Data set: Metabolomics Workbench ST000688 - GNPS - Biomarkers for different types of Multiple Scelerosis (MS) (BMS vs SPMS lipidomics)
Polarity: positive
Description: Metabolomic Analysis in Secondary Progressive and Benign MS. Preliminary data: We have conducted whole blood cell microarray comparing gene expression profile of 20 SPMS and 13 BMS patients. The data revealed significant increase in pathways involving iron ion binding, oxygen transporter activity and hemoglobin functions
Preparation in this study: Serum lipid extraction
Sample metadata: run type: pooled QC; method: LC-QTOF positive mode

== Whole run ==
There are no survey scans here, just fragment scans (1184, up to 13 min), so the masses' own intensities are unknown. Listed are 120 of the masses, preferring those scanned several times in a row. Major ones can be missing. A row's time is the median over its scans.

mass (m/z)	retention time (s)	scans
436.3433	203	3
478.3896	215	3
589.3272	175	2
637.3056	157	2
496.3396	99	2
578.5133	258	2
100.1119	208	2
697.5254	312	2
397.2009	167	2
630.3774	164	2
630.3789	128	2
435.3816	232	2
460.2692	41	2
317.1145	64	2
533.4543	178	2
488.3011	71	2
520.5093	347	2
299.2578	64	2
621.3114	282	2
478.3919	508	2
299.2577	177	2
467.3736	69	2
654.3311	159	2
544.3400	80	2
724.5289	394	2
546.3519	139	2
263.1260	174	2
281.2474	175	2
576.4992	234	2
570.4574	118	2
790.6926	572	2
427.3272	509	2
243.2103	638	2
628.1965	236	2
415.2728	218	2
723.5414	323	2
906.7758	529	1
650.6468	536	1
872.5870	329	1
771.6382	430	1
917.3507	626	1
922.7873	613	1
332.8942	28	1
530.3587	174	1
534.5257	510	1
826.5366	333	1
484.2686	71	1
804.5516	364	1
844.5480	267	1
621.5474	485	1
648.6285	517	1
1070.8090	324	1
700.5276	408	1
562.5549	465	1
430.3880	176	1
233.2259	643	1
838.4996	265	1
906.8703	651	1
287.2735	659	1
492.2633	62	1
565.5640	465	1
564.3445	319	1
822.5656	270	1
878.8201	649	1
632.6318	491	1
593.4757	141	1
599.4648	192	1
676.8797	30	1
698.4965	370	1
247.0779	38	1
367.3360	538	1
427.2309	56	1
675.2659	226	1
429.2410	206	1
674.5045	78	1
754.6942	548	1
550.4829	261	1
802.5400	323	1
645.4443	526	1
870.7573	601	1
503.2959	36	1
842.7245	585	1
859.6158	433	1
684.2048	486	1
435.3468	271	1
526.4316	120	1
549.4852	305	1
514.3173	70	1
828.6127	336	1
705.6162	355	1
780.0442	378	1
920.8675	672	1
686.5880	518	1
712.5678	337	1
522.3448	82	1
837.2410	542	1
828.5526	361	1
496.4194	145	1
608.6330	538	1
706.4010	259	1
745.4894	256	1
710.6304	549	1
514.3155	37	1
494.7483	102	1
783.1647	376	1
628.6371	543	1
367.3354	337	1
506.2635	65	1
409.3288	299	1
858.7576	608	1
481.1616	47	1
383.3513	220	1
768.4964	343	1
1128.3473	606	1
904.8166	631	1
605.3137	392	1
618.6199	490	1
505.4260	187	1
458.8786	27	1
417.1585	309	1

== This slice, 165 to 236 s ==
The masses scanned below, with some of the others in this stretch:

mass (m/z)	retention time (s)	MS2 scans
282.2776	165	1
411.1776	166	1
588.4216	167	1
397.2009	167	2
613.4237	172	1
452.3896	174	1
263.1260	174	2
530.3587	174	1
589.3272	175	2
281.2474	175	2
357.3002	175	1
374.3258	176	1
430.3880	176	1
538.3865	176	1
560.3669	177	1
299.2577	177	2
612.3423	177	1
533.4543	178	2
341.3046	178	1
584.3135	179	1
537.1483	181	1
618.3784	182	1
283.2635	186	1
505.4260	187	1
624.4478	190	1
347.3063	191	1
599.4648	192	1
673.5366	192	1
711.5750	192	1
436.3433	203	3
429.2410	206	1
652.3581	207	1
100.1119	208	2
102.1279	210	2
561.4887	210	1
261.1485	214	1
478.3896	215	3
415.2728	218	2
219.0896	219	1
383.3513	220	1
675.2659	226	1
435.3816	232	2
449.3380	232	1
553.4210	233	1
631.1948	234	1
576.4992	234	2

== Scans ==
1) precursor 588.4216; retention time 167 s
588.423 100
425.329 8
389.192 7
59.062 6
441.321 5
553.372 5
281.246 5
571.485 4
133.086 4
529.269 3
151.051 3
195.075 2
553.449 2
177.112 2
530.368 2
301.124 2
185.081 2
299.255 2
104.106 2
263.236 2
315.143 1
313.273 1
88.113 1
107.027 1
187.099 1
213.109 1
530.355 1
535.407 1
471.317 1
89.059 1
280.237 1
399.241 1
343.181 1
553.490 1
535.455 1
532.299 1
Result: Low-mass fragments fit 104.106 C5H14NO+, 89.059 C4H9O2+. Commonly read as 104.106 (choline), though other structures fit. No confident formula. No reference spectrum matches.

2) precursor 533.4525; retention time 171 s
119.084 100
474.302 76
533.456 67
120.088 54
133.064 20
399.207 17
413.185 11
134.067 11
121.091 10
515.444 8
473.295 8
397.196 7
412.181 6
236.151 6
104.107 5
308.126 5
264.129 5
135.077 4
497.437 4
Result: Ion formula probably C34H61O4+. A better scan would help confirm this.

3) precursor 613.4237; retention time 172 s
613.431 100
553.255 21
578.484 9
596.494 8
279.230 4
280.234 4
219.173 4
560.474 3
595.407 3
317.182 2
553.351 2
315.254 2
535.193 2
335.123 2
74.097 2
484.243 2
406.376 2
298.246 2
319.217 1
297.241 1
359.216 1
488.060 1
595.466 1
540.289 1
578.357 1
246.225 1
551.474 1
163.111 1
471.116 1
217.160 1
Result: Neutral losses: H2O to 595.407. Low-mass fragments fit 74.097 C4H12N+. No confident formula. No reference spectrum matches.

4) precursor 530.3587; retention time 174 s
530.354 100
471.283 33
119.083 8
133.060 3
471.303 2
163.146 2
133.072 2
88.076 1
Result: Ion formula probably C26H54NNaO6P+. Class: Glycerophospholipids.
Structure candidates for C26H54NO6P [M+Na]+, most likely first: CCCCCCCCCCCCCCCCCC1OCC(COP(=O)([O-])OCC[N+](C)(C)C)O1: 22% | CCCCCCCCCCCCCCCCOCC(COP(=O)([O-])CC[N+](C)(C)C)OC(C)=O: 8% | 2-acetyloxynonadecyl 2-(trimethylazaniumyl)ethyl phosphate, CCCCCCCCCCCCCCCCCC(COP(=O)([O-])OCC[N+](C)(C)C)OC(C)=O: 8% | none of these: 62%
Peak assignments: 88.076: C4H10NO+ | 471.283: C23H45NaO6P+ loss of C3H9N | 530.354: precursor

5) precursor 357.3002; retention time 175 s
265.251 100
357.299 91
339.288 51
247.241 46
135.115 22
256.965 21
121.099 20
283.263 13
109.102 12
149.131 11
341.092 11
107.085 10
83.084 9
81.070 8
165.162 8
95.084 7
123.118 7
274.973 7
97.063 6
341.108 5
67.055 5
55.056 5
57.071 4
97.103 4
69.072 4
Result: The ion is C21H41O4+. Class: Glycerolipids.
Peak assignments: 67.055: C5H7+ | 81.070: C6H9+ | 83.084: C6H11+ | 95.084: C7H11+ | 107.085: C8H11+ | 109.102: C8H13+ | 165.162: C12H21+ | 247.241: C18H31+ | 265.251: C18H33O+ loss of C3H8O3 | 283.263: C18H35O2+ loss of C3H6O2 | 339.288: C21H39O3+ loss of H2O | 357.299: precursor

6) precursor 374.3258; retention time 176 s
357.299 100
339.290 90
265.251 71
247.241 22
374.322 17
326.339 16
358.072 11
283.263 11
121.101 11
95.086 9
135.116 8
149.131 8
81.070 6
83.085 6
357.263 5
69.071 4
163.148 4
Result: Probably MG 18:1, C21H40O4, as [M+NH4]+.
Peak assignments: 81.070: C6H9+ | 83.085: C6H11+ | 95.086: C7H11+ | 121.101: C9H13+ | 135.116: C10H15+ | 149.131: C11H17+ | 163.148: C12H19+ | 247.241: C18H31+ | 265.251: C18H33O+ | 283.263: C18H35O2+ loss of C3H9NO2 | 339.290: C21H39O3+ loss of H2O + NH3 | 357.299: C21H41O4+ loss of NH3 | 374.322: precursor

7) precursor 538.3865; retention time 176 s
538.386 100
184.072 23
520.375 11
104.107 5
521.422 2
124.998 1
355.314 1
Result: Level 3: LPC 19:0 | C27H56NO7P | [M+H]+. Branching and the place of the chain on the backbone are not determined.
Peak assignments: 104.107: C5H14NO+ | 124.998: C2H6O4P+ | 184.072: C5H15NO4P+ | 520.375: C27H55NO6P+ loss of H2O | 538.386: precursor

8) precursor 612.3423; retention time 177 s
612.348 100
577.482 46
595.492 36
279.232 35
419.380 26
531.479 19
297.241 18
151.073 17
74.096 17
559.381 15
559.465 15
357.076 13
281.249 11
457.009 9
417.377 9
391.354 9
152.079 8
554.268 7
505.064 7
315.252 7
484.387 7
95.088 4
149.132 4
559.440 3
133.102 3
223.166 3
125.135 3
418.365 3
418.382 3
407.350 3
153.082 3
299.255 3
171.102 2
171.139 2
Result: Low-mass fragments fit 149.132 C11H17+, 133.102 C10H13+, 74.096 C4H12N+. No confident formula. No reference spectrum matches.

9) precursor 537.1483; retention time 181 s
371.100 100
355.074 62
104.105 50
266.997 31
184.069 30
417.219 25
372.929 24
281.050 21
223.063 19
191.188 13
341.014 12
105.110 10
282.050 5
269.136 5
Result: Reads as siloxane background ion.

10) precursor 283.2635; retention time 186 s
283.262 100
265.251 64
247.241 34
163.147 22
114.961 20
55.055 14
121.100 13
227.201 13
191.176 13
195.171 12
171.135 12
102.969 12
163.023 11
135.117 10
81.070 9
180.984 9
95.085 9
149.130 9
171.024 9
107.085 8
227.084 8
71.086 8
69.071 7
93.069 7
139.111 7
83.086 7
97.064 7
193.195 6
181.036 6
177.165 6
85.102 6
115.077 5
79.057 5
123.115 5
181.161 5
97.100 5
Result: The ion is C18H35O2+. Possibly formed in the source.
Peak assignments: 55.055: C4H7+ | 69.071: C5H9+ | 71.086: C5H11+ | 81.070: C6H9+ | 83.086: C6H11+ | 85.102: C6H13+ | 93.069: C7H9+ | 95.085: C7H11+ | 97.064: C6H9O+ | 97.100: C7H13+ | 107.085: C8H11+ | 121.100: C9H13+ | 123.115: C9H15+ | 135.117: C10H15+ | 139.111: C9H15O+ | 193.195: C14H25+ loss of C4H10O2 | 227.201: C14H27O2+ loss of C4H8 | 247.241: C18H31+ loss of 2 H2O | 265.251: C18H33O+ loss of H2O | 283.262: precursor

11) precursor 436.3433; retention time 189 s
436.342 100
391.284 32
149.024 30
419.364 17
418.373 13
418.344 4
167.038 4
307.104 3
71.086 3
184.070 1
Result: Ion formula probably C26H46NO4+. Class: Benzene and substituted derivatives.
Structure candidates for C26H42O4 [M+NH4]+, most likely first: Dinonyl phthalate, CCCCCCCCCOC(=O)c1ccccc1C(=O)OCCCCCCCCC: 16% | Octyl decyl phthalate, CCCCCCCCCCOC(=O)c1ccccc1C(=O)OCCCCCCCC: 7% | 2-(2-methylheptadecan-4-yloxycarbonyl)benzoic acid, CCCCCCCCCCCCCC(CC(C)C)OC(=O)c1ccccc1C(=O)O: 4% | 2-(16-methylheptadecan-5-yloxycarbonyl)benzoic acid, CCCCC(CCCCCCCCCCC(C)C)OC(=O)c1ccccc1C(=O)O: 4% | 2-O-(8-methylnonyl) 1-O-octyl benzene-1,2-dicarboxylate, CCCCCCCCOC(=O)c1ccccc1C(=O)OCCCCCCCC(C)C: 3% | none of these: 66%
Peak assignments: 71.086: C5H11+ | 149.024: C8H5O3+ | 391.284: C24H39O4+ loss of C2H7N | 436.342: precursor

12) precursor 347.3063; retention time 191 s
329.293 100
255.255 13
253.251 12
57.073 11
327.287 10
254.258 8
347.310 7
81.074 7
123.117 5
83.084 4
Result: Formula only (level 4): C22H38N2O, [M+H]+.
Peak assignments: 83.084: C6H11+ | 123.117: C9H15+ | 253.251: C17H33O+ loss of C5H6N2 | 329.293: C22H37N2+ loss of H2O

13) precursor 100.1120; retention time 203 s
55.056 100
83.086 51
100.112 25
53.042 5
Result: Ion formula probably C6H14N+. A better scan would help confirm this. Some main peaks are unassigned, so the spectrum may be mixed.

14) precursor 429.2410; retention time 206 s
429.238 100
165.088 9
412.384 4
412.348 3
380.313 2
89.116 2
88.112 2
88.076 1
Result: Low-mass fragments fit 88.112 C5H14N+, 88.076 C4H10NO+. No confident formula. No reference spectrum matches.

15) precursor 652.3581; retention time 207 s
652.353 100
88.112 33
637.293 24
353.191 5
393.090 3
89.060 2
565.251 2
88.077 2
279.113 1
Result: Low-mass fragments fit 89.060 C4H9O2+, 88.112 C5H14N+. No confident formula. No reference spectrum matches.

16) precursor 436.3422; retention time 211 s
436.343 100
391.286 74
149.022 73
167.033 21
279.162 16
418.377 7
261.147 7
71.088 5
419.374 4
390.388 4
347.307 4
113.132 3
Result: Ion formula probably C26H46NO4+. The call may need more than this one scan.
Peak assignments: 113.132: C8H17+ | 149.022: C8H5O3+ | 167.033: C8H7O4+ | 391.286: C24H39O4+ loss of C2H7N | 436.343: precursor

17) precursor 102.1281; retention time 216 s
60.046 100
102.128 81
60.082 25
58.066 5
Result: Ion formula probably C6H16N+. Some main peaks are unassigned, so the spectrum may be mixed.

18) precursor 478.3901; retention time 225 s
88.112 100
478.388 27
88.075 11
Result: Ion formula probably C29H52NO4+.
Peak assignments: 88.075: C4H10NO+ | 88.112: C5H14N+ | 478.388: precursor

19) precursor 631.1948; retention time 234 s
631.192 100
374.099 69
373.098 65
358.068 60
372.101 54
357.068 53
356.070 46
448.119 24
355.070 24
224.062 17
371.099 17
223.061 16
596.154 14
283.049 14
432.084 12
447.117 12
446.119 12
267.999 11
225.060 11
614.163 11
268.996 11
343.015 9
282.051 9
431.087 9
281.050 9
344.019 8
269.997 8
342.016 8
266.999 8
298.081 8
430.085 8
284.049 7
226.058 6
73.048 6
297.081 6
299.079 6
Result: Neutral losses: NH3 to 614.163, H2O + NH3 to 596.154. No confident formula. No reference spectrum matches.

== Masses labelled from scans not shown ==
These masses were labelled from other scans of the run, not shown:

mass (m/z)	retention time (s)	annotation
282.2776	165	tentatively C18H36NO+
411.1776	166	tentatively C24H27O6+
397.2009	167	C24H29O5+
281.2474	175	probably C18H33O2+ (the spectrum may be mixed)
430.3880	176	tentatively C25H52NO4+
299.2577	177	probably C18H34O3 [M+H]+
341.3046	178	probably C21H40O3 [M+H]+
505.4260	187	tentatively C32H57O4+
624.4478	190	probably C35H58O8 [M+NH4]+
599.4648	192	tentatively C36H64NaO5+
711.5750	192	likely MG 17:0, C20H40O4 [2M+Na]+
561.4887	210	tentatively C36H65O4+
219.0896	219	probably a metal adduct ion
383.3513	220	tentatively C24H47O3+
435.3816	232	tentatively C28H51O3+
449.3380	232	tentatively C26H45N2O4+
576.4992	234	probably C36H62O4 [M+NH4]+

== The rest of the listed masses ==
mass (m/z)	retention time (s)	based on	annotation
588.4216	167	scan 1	unknown
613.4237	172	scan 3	unknown
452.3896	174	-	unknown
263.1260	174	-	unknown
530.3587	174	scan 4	tentatively C26H54NNaO6P+
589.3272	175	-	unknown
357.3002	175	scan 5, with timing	probably [M+H]+ of the molecule that gives 374.3258 (likely MG 18:1)
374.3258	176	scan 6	likely MG 18:1, C21H40O4 [M+NH4]+
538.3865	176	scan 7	LPC 19:0, C27H56NO7P [M+H]+
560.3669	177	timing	probably [M+Na]+ of the molecule that gives 538.3865 (LPC 19:0)
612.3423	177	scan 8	unknown
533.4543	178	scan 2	tentatively C34H61O4+
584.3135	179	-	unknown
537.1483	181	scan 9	probably a siloxane background ion
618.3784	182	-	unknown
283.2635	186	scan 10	C18H35O2+
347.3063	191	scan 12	probably C22H38N2O [M+H]+
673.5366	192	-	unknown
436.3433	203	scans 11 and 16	tentatively C26H46NO4+
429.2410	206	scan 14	unknown
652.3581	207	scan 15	unknown
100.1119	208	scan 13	tentatively C6H14N+ (the spectrum may be mixed)
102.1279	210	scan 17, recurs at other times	tentatively C6H16N+ (the spectrum may be mixed) (perhaps background, or a peak's tail)
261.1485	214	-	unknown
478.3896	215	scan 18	tentatively C29H52NO4+
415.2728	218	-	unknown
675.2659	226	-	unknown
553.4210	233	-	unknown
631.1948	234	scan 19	unknown

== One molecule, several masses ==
- At 176 s, 2 masses probably come from one molecule, likely MG 18:1 (C21H40O4): 374.3258 [M+NH4]+ and 357.3002 [M+H]+.
- At 176 s, 2 masses probably come from one molecule, LPC 19:0 (C27H56NO7P): 538.3865 [M+H]+ and 560.3669 [M+Na]+.